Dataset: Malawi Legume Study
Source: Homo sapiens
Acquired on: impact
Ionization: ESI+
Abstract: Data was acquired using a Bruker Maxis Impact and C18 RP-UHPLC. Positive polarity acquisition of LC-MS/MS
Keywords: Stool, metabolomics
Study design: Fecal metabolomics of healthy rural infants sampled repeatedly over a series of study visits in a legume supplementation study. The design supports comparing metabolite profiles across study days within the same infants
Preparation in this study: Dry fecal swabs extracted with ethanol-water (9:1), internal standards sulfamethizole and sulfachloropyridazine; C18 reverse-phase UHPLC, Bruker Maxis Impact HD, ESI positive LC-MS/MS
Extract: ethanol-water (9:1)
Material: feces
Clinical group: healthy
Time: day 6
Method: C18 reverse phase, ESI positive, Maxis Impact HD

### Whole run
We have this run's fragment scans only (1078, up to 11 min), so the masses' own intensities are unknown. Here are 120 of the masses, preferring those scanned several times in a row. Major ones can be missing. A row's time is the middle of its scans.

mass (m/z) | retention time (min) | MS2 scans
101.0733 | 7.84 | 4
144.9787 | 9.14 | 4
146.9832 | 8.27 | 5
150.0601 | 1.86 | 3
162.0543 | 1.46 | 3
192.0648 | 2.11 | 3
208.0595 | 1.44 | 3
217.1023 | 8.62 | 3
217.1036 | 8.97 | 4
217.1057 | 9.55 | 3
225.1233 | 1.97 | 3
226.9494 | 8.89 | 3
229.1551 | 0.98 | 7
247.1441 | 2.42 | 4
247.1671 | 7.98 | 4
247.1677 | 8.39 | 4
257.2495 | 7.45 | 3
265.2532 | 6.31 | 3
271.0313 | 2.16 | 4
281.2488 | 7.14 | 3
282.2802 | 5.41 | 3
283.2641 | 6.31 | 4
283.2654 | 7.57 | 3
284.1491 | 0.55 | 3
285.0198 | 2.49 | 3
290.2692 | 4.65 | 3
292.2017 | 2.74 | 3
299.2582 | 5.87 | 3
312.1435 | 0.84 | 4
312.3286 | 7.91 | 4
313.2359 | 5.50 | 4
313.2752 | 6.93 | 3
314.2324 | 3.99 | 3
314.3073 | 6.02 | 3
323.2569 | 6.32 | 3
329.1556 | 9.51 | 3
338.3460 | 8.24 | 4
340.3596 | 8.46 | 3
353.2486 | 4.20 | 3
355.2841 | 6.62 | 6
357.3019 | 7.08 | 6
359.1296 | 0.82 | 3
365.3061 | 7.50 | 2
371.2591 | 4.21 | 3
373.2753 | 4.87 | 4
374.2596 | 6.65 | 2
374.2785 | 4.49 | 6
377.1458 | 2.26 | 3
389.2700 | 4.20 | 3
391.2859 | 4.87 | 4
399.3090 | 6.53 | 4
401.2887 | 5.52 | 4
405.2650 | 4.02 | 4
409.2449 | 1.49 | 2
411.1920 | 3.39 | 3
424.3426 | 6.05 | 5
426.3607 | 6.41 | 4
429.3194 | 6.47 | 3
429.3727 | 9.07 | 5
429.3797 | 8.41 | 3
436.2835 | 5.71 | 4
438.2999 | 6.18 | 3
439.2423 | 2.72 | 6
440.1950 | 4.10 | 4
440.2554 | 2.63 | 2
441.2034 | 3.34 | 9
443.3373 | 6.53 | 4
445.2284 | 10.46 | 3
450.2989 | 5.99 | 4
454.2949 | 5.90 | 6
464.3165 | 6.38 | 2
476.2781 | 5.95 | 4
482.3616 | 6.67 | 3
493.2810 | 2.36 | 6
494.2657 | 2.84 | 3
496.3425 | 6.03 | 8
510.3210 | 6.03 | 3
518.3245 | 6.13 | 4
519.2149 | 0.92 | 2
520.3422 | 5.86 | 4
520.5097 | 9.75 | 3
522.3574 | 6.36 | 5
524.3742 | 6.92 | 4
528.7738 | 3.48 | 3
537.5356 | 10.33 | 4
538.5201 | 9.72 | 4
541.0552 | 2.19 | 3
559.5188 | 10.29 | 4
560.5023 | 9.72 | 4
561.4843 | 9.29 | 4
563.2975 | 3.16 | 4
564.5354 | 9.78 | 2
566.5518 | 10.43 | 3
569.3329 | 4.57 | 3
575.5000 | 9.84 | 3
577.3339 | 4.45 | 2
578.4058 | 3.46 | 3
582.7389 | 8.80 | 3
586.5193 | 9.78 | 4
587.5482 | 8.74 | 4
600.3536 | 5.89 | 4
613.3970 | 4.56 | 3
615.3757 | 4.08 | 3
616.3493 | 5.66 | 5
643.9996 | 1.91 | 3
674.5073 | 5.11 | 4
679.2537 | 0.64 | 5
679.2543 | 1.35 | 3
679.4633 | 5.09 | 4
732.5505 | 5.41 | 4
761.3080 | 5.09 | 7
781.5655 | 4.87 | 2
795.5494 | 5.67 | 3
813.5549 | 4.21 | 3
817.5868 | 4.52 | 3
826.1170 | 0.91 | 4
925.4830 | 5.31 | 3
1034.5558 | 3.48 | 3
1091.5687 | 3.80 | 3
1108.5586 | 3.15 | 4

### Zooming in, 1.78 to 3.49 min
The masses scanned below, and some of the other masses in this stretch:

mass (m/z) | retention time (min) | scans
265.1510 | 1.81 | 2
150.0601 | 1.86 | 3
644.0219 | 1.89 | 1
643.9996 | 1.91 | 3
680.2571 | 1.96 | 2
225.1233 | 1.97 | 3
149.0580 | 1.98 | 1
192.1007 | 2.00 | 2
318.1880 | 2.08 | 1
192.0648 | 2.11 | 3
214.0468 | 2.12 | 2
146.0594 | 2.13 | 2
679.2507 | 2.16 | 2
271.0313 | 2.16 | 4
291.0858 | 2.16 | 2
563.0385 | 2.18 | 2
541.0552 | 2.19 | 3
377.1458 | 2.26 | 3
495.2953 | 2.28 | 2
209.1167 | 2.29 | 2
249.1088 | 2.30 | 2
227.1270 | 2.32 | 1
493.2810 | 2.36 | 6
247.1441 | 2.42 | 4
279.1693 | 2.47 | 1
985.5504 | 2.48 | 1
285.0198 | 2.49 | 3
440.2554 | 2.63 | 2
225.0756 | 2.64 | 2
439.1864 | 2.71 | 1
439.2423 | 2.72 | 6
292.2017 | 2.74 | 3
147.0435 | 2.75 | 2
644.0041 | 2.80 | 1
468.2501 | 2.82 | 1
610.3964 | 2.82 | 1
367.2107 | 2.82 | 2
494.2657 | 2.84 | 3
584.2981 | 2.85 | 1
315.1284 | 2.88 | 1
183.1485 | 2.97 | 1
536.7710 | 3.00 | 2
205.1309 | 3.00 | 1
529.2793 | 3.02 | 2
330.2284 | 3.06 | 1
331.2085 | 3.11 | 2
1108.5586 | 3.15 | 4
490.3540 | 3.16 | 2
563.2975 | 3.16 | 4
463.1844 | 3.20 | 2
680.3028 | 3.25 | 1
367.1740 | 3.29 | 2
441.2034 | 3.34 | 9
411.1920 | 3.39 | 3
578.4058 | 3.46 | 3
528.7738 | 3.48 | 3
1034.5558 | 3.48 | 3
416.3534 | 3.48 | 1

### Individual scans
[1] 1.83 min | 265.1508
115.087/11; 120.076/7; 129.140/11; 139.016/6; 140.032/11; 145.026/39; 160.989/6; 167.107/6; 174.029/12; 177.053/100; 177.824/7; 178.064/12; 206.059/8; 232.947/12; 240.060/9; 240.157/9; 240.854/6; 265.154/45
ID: By mass alone: 115.087 C5H11N2O+. Formula: undetermined. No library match.

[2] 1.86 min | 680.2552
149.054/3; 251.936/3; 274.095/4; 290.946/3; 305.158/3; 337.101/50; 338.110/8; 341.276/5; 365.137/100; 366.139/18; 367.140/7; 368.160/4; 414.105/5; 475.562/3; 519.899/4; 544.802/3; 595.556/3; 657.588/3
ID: Candidate ion formulas, none certain: C30H43NNaO15+, score 0.09. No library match.

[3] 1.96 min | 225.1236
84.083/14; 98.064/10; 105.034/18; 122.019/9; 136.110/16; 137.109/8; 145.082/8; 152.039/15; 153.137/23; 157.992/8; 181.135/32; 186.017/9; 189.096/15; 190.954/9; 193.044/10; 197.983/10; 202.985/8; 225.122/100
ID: Best ion formula, uncertain: C11H17N2O3+. This scan alone may not settle the call.

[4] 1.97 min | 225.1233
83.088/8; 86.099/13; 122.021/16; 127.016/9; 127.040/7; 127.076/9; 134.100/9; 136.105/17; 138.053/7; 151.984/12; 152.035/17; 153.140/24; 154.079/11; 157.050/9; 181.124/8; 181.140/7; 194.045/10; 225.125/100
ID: Best ion formula, uncertain: C11H17N2O3+. This scan alone may not settle the call.

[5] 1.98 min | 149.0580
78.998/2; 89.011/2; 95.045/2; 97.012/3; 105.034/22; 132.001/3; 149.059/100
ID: Best ion formula, uncertain: C7H10NaO2+.

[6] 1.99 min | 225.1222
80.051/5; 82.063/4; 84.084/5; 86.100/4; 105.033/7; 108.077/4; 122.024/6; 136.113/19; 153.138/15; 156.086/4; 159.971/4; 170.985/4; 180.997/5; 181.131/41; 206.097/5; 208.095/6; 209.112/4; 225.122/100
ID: Best ion formula, uncertain: C9H18N2NaO3+.
Peaks: 82.063 = C3H9NNa+; 105.033 = C7H5O+; 136.113 = C9H14N+; 153.138 = C7H18N2Na+; 181.131 = C8H18N2NaO+; 208.095 = C9H15NNaO3+; 225.122 = C9H18N2NaO3+ (precursor)

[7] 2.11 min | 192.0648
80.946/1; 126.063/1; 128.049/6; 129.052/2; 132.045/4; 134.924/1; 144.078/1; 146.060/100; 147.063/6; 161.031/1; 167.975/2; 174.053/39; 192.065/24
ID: C10H10NO3+; most likely C10H9NO3 as [M+H]+. No structure assigned. This scan alone may not settle the call.
Peaks: 128.049 = C9H6N+; 146.060 = C9H8NO+; 192.065 = C10H10NO3+ (precursor)
Ranked candidates for C10H9NO3 [M+H]+: 0.44 (2-oxo-2,3-dihydro-1H-indol-3-yl)acetic acid, O=C(O)CC1C(O)=Nc2ccccc21; 0.04 5-hydroxyindole-3-acetic acid, O=C(O)Cc1c[nH]c2ccc(O)cc12; 0.52 other

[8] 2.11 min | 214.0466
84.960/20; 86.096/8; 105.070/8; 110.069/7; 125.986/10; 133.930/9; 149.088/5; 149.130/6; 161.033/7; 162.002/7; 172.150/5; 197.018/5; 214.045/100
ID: Comes out with scan 7, and the two masses fit one molecule, C10H9NO3, as [M+H]+ there and [M+Na]+ here. Going by this scan only: By mass alone: 105.070 C8H9+. Formula: undetermined. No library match.

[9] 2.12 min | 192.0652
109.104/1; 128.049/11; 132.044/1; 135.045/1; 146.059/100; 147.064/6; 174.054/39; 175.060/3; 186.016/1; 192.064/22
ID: [M+H]+ of C10H9NO3, probably (2-oxo-2,3-dihydro-1H-indol-3-yl)acetic acid, O=C(O)CC1C(O)=Nc2ccccc21. Likely class: Indoles and derivatives.
Peaks: 128.049 = C9H6N+; 146.059 = C9H8NO+; 192.064 = C10H10NO3+ (precursor)
Ranked candidates for C10H9NO3 [M+H]+: 0.78 (2-oxo-2,3-dihydro-1H-indol-3-yl)acetic acid, O=C(O)CC1C(O)=Nc2ccccc21; 0.03 4-hydroxy-1,2-dihydroquinoline-2-carboxylic acid, O=C(O)C1C=C(O)c2ccccc2N1; 0.19 other

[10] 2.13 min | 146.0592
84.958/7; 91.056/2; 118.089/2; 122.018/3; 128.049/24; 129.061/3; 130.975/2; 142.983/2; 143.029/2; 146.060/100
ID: Losses from the precursor: H2O to 128.049. By mass alone: 128.049 C9H6N+. Formula: undetermined. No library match.

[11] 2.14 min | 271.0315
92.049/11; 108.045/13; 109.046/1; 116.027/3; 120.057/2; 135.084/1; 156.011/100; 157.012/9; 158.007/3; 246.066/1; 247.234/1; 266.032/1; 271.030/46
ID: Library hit: sulfamethizole; C9H10N4O2S2; [M+H]+; Cc1nnc(NS(=O)(=O)c2ccc(N)cc2)s1. Belongs to Benzene and substituted derivatives.
Peaks: 92.049 = C6H6N+ (piece *c1ccc(N)cc1); 108.045 = C6H6NO+; 156.011 = C6H6NO2S+ (piece *S(=O)(=O)c1ccc(N)cc1); 271.030 = C9H11N4O2S2+ (precursor)

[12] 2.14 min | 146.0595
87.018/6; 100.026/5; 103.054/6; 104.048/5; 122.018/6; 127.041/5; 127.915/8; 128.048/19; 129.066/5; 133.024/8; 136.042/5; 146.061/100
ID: The ion is C9H8NO+. This scan alone may not settle the call.

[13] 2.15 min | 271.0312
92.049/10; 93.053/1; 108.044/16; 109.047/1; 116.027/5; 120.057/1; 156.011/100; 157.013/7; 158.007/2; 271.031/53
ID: Level 2: sulfamethizole | C9H10N4O2S2 | [M+H]+ | Cc1nnc(NS(=O)(=O)c2ccc(N)cc2)s1. Compound class: Benzene and substituted derivatives.
Peaks: 92.049 = C6H6N+ (piece *c1ccc(N)cc1); 108.044 = C6H6NO+; 116.027 = C3H6N3S+; 156.011 = C6H6NO2S+ (piece *S(=O)(=O)c1ccc(N)cc1); 271.031 = C9H11N4O2S2+ (precursor)

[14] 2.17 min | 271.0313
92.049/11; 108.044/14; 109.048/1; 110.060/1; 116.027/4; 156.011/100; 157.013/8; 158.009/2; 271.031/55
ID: [M+H]+ of sulfamethizole (C9H10N4O2S2); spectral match. Cc1nnc(NS(=O)(=O)c2ccc(N)cc2)s1. Class: Benzenoids > Benzene and substituted derivatives.
Peaks: 92.049 = C6H6N+ (piece *c1ccc(N)cc1); 108.044 = C6H6NO+; 116.027 = C3H6N3S+; 156.011 = C6H6NO2S+ (piece *S(=O)(=O)c1ccc(N)cc1); 158.009 = C6H8NS2+; 271.031 = C9H11N4O2S2+ (precursor)

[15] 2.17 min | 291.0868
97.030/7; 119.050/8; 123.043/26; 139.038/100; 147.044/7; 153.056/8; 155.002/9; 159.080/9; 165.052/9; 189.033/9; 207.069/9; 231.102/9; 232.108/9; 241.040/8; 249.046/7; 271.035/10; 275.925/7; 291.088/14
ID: The ion is C15H15O6+.

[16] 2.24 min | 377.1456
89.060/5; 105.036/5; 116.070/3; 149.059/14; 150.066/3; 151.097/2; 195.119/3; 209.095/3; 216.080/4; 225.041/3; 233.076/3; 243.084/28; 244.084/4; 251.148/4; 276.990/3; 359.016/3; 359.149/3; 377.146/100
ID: Tentatively Riboflavin, Cc1cc2nc3c(=O)[nH]c(=O)nc-3n(CC(O)C(O)C(O)CO)c2cc1C (C17H20N4O6, [M+H]+). Likely class: Pteridines and derivatives.
Peaks: 89.060 = C4H9O2+; 116.070 = C5H10NO2+; 149.059 = C7H7N3O+•; 150.066 = C7H8N3O+; 209.095 = C15H13O+; 216.080 = C16H10N+; 225.041 = C10H9O6+; 233.076 = C8H13N2O6+; 243.084 = C9H13N3O5+•; 377.146 = C17H21N4O6+ (precursor)
Ranked candidates for C17H20N4O6 [M+H]+: 0.56 Riboflavin, Cc1cc2nc3c(=O)[nH]c(=O)nc-3n(CC(O)C(O)C(O)CO)c2cc1C; 0.07 Cc1ccc2c(nc3c(=O)[nH]c(=O)nc-3n2CC(O)C(O)C(O)CO)c1C; 0.37 other

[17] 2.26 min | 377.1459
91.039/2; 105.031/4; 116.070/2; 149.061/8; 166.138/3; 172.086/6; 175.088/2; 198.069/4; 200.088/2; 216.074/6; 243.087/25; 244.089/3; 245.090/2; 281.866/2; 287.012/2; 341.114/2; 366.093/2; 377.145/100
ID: Tentatively Riboflavin, Cc1cc2nc3c(=O)[nH]c(=O)nc-3n(CC(O)C(O)C(O)CO)c2cc1C (C17H20N4O6, [M+H]+). Likely class: Pteridines and derivatives.
Peaks: 91.039 = C3H7O3+; 105.031 = C2H5N2O3+; 116.070 = C5H10NO2+; 149.061 = C9H9O2+; 172.086 = C10H10N3+; 175.088 = C10H11N2O+; 198.069 = C13H10O2+•; 200.088 = C4H14N3O6+; 216.074 = C8H12N2O5+•; 377.145 = C17H21N4O6+ (precursor)
Ranked candidates for C17H20N4O6 [M+H]+: 0.59 Riboflavin, Cc1cc2nc3c(=O)[nH]c(=O)nc-3n(CC(O)C(O)C(O)CO)c2cc1C; 0.10 Cc1cc2nc(-c3nnco3)c(=O)n(CC(O)C(O)C(O)CO)c2cc1C; 0.05 Cc1cc2nc3[nH]c(=O)n(CC(O)C(O)C(O)CO)c(=O)c3nc2cc1C; 0.04 Cc1cc2nc3c(=O)[nH]c(=O)[nH]c3nc2cc1CCC(O)C(O)C(O)CO; 0.22 other

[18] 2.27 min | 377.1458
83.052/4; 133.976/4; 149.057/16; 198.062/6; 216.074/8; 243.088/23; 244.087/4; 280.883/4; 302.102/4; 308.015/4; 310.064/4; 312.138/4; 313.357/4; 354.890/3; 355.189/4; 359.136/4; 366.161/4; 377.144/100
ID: Tentatively Riboflavin, Cc1cc2nc3c(=O)[nH]c(=O)nc-3n(CC(O)C(O)C(O)CO)c2cc1C (C17H20N4O6, [M+H]+). Likely class: Pteridines and derivatives.
Peaks: 149.057 = C7H7N3O+•; 216.074 = C8H12N2O5+•; 244.087 = C16H10N3+; 302.102 = C16H16NO5+; 359.136 = C17H19N4O5+; 377.144 = C17H21N4O6+ (precursor)
Ranked candidates for C17H20N4O6 [M+H]+: 0.56 Riboflavin, Cc1cc2nc3c(=O)[nH]c(=O)nc-3n(CC(O)C(O)C(O)CO)c2cc1C; 0.10 Cc1ccc2c(nc3c(=O)[nH]c(=O)nc-3n2CC(O)C(O)C(O)CO)c1C; 0.34 other

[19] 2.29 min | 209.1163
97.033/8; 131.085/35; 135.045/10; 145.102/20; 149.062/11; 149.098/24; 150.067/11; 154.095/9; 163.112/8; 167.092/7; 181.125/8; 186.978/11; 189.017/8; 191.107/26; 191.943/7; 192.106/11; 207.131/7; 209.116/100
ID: Best ion formula, uncertain: C12H17O3+. This scan alone may not settle the call.

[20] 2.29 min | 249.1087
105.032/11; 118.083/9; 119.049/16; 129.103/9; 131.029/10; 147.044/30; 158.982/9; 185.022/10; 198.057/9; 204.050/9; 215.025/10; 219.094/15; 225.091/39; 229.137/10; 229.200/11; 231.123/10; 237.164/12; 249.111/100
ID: Losses from the precursor: C2H7N to 204.050. Formula: undetermined. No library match.

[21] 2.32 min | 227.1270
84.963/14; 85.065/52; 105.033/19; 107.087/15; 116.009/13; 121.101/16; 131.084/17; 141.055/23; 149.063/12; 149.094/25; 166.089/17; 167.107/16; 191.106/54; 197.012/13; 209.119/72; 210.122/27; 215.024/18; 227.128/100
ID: The ion is C12H19O4+. This scan alone may not settle the call.

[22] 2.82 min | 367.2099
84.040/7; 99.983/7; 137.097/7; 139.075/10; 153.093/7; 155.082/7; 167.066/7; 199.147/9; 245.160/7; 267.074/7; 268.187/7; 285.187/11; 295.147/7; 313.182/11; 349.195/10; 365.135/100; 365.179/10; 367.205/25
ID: Best ion formula, uncertain: C20H31O6+. This scan alone may not settle the call.

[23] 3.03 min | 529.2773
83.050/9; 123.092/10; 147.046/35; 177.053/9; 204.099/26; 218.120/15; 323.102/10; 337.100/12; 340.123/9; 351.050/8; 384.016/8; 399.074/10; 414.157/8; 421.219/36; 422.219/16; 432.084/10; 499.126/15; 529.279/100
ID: By mass alone: 123.092 C7H11N2+. Formula: undetermined. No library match.

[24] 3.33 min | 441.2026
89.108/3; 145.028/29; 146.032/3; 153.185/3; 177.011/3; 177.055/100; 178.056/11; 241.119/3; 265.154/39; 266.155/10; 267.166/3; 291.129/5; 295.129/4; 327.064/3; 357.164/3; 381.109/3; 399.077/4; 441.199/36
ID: Level 3: C24H28N2O6 | [M+H]+ | Diferuloyl putrescine or isomer | C(=CC(=O)NCCCCNC(=O)C=Cc1ccc(O)c(OC)c1)c1ccc(O)c(OC)c1. Compound class: Phenols.
Peaks: 145.028 = C9H5O2+; 177.055 = C10H9O3+; 265.154 = C14H21N2O3+; 441.199 = C24H29N2O6+ (precursor)

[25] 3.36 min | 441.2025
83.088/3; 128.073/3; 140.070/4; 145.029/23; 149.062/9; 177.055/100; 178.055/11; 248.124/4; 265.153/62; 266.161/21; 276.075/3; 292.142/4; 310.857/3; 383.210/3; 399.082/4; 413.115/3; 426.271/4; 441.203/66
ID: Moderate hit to Diferuloyl putrescine, COc1cc(C=CC(=O)NCCCCNC(=O)C=Cc2ccc(O)c(OC)c2)ccc1O; C24H28N2O6 as [M+H]+. The formula is firmer than the structure. Class: Benzenoids / Phenols.
Peaks: 145.029 = C9H5O2+; 177.055 = C10H9O3+; 441.203 = C24H29N2O6+ (precursor)

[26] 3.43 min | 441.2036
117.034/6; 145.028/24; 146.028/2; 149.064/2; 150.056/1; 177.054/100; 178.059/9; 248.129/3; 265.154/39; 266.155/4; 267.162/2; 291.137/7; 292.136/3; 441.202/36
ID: Neutral formula C24H28N2O6 ([M+H]+); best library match Diferuloyl putrescine, SMILES COc1cc(C=CC(=O)NCCCCNC(=O)C=Cc2ccc(O)c(OC)c2)ccc1O. (Benzenoids / Phenols).
Peaks: 117.034 = C8H5O+; 145.028 = C9H5O2+; 177.054 = C10H9O3+ feruloyl acylium; 248.129 = C14H18NO3+ (piece *CCCCNC(=O)C=Cc1ccc(O)c(OC)c1); 265.154 = C14H21N2O3+ (piece *NCCCCNC(=O)C=Cc1ccc(O)c(OC)c1); 292.136 = C19H18NO2+; 441.202 = C24H29N2O6+ (precursor)

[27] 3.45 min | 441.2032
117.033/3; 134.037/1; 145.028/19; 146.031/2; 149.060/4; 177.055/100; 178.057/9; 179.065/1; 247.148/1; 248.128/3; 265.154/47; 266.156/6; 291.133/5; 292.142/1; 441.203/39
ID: Level 2: Diferuloyl putrescine | C24H28N2O6 | [M+H]+ | COc1cc(C=CC(=O)NCCCCNC(=O)C=Cc2ccc(O)c(OC)c2)ccc1O. Class: Benzenoids > Phenols.
Peaks: 117.033 = C8H5O+; 145.028 = C9H5O2+; 149.060 = C9H9O2+ (piece *C=Cc1ccc(O)c(OC)c1); 177.055 = C10H9O3+ feruloyl acylium; 247.148 = C19H19+; 248.128 = C14H18NO3+ (piece *CCCCNC(=O)C=Cc1ccc(O)c(OC)c1); 265.154 = C14H21N2O3+ (piece *NCCCCNC(=O)C=Cc1ccc(O)c(OC)c1); 291.133 = C15H19N2O4+ (piece *C(=O)NCCCCNC(=O)C=Cc1ccc(O)c(OC)c1); 441.203 = C24H29N2O6+ (precursor)

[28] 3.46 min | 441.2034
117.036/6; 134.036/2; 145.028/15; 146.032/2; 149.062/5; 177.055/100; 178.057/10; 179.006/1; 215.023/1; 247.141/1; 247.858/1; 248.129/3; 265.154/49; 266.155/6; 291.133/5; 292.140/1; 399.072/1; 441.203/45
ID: Putatively Diferuloyl putrescine (C24H28N2O6, [M+H]+): COc1cc(C=CC(=O)NCCCCNC(=O)C=Cc2ccc(O)c(OC)c2)ccc1O. (Benzenoids / Phenols).
Peaks: 145.028 = C9H5O2+; 177.055 = C10H9O3+ feruloyl acylium; 248.129 = C14H18NO3+ (piece *CCCCNC(=O)C=Cc1ccc(O)c(OC)c1); 265.154 = C14H21N2O3+ (piece *NCCCCNC(=O)C=Cc1ccc(O)c(OC)c1); 441.203 = C24H29N2O6+ (precursor)

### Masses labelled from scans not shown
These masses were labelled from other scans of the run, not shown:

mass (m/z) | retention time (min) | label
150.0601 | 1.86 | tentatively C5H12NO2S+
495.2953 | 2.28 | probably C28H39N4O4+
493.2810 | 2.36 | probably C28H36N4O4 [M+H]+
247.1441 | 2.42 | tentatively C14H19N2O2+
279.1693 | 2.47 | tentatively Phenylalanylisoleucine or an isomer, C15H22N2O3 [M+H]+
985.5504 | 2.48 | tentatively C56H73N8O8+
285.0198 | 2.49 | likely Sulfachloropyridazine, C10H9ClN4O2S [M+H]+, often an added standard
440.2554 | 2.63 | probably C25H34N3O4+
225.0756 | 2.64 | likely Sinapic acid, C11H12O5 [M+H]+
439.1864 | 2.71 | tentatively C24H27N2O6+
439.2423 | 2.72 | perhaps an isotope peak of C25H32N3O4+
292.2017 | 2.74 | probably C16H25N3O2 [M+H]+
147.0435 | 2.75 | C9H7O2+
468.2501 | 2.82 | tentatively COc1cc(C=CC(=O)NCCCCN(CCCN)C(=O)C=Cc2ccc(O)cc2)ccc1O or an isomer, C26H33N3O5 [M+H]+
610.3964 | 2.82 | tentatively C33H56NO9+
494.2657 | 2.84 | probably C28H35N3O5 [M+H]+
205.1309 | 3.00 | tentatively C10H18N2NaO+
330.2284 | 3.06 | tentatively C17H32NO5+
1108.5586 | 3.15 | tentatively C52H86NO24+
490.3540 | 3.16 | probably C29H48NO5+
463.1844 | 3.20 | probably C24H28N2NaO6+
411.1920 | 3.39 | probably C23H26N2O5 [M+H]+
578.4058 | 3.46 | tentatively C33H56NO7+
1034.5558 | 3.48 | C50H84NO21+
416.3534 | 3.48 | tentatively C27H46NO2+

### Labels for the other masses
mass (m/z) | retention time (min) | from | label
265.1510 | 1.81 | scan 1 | not assigned
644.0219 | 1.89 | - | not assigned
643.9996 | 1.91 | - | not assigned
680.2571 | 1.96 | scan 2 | not assigned
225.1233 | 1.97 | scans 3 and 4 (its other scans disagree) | tentatively C11H17N2O3+
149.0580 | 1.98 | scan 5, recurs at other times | tentatively C7H10NaO2+ (perhaps background, or a peak's tail)
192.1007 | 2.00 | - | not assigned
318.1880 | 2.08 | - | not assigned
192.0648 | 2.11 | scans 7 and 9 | likely (2-oxo-2,3-dihydro-1H-indol-3-yl)acetic acid, C10H9NO3 [M+H]+
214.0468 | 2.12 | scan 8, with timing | probably [M+Na]+ of the molecule that gives 192.0648 (likely (2-oxo-2,3-dihydro-1H-indol-3-yl)acetic acid)
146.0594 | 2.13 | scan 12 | probably C9H8NO+
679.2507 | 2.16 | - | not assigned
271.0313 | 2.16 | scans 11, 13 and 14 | putatively sulfamethizole, C9H10N4O2S2 [M+H]+, often an added standard
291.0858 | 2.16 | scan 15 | probably C15H15O6+
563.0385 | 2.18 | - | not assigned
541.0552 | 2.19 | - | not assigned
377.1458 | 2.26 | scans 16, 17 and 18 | tentatively Riboflavin, C17H20N4O6 [M+H]+
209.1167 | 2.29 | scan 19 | tentatively C12H17O3+
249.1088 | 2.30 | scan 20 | not assigned
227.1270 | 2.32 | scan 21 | probably C12H19O4+
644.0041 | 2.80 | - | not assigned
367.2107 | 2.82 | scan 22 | tentatively C20H31O6+
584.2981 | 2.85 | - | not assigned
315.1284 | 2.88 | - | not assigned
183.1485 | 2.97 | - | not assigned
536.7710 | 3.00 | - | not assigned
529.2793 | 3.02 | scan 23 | not assigned
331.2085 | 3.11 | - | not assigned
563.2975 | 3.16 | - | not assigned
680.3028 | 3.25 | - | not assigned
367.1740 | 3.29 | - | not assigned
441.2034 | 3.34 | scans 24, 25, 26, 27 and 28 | putatively Diferuloyl putrescine, C24H28N2O6 [M+H]+
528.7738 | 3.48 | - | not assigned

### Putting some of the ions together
- At 2.11 min, 2 masses probably come from one molecule, likely (2-oxo-2,3-dihydro-1H-indol-3-yl)acetic acid (C10H9NO3): 192.0648 [M+H]+ and 214.0468 [M+Na]+.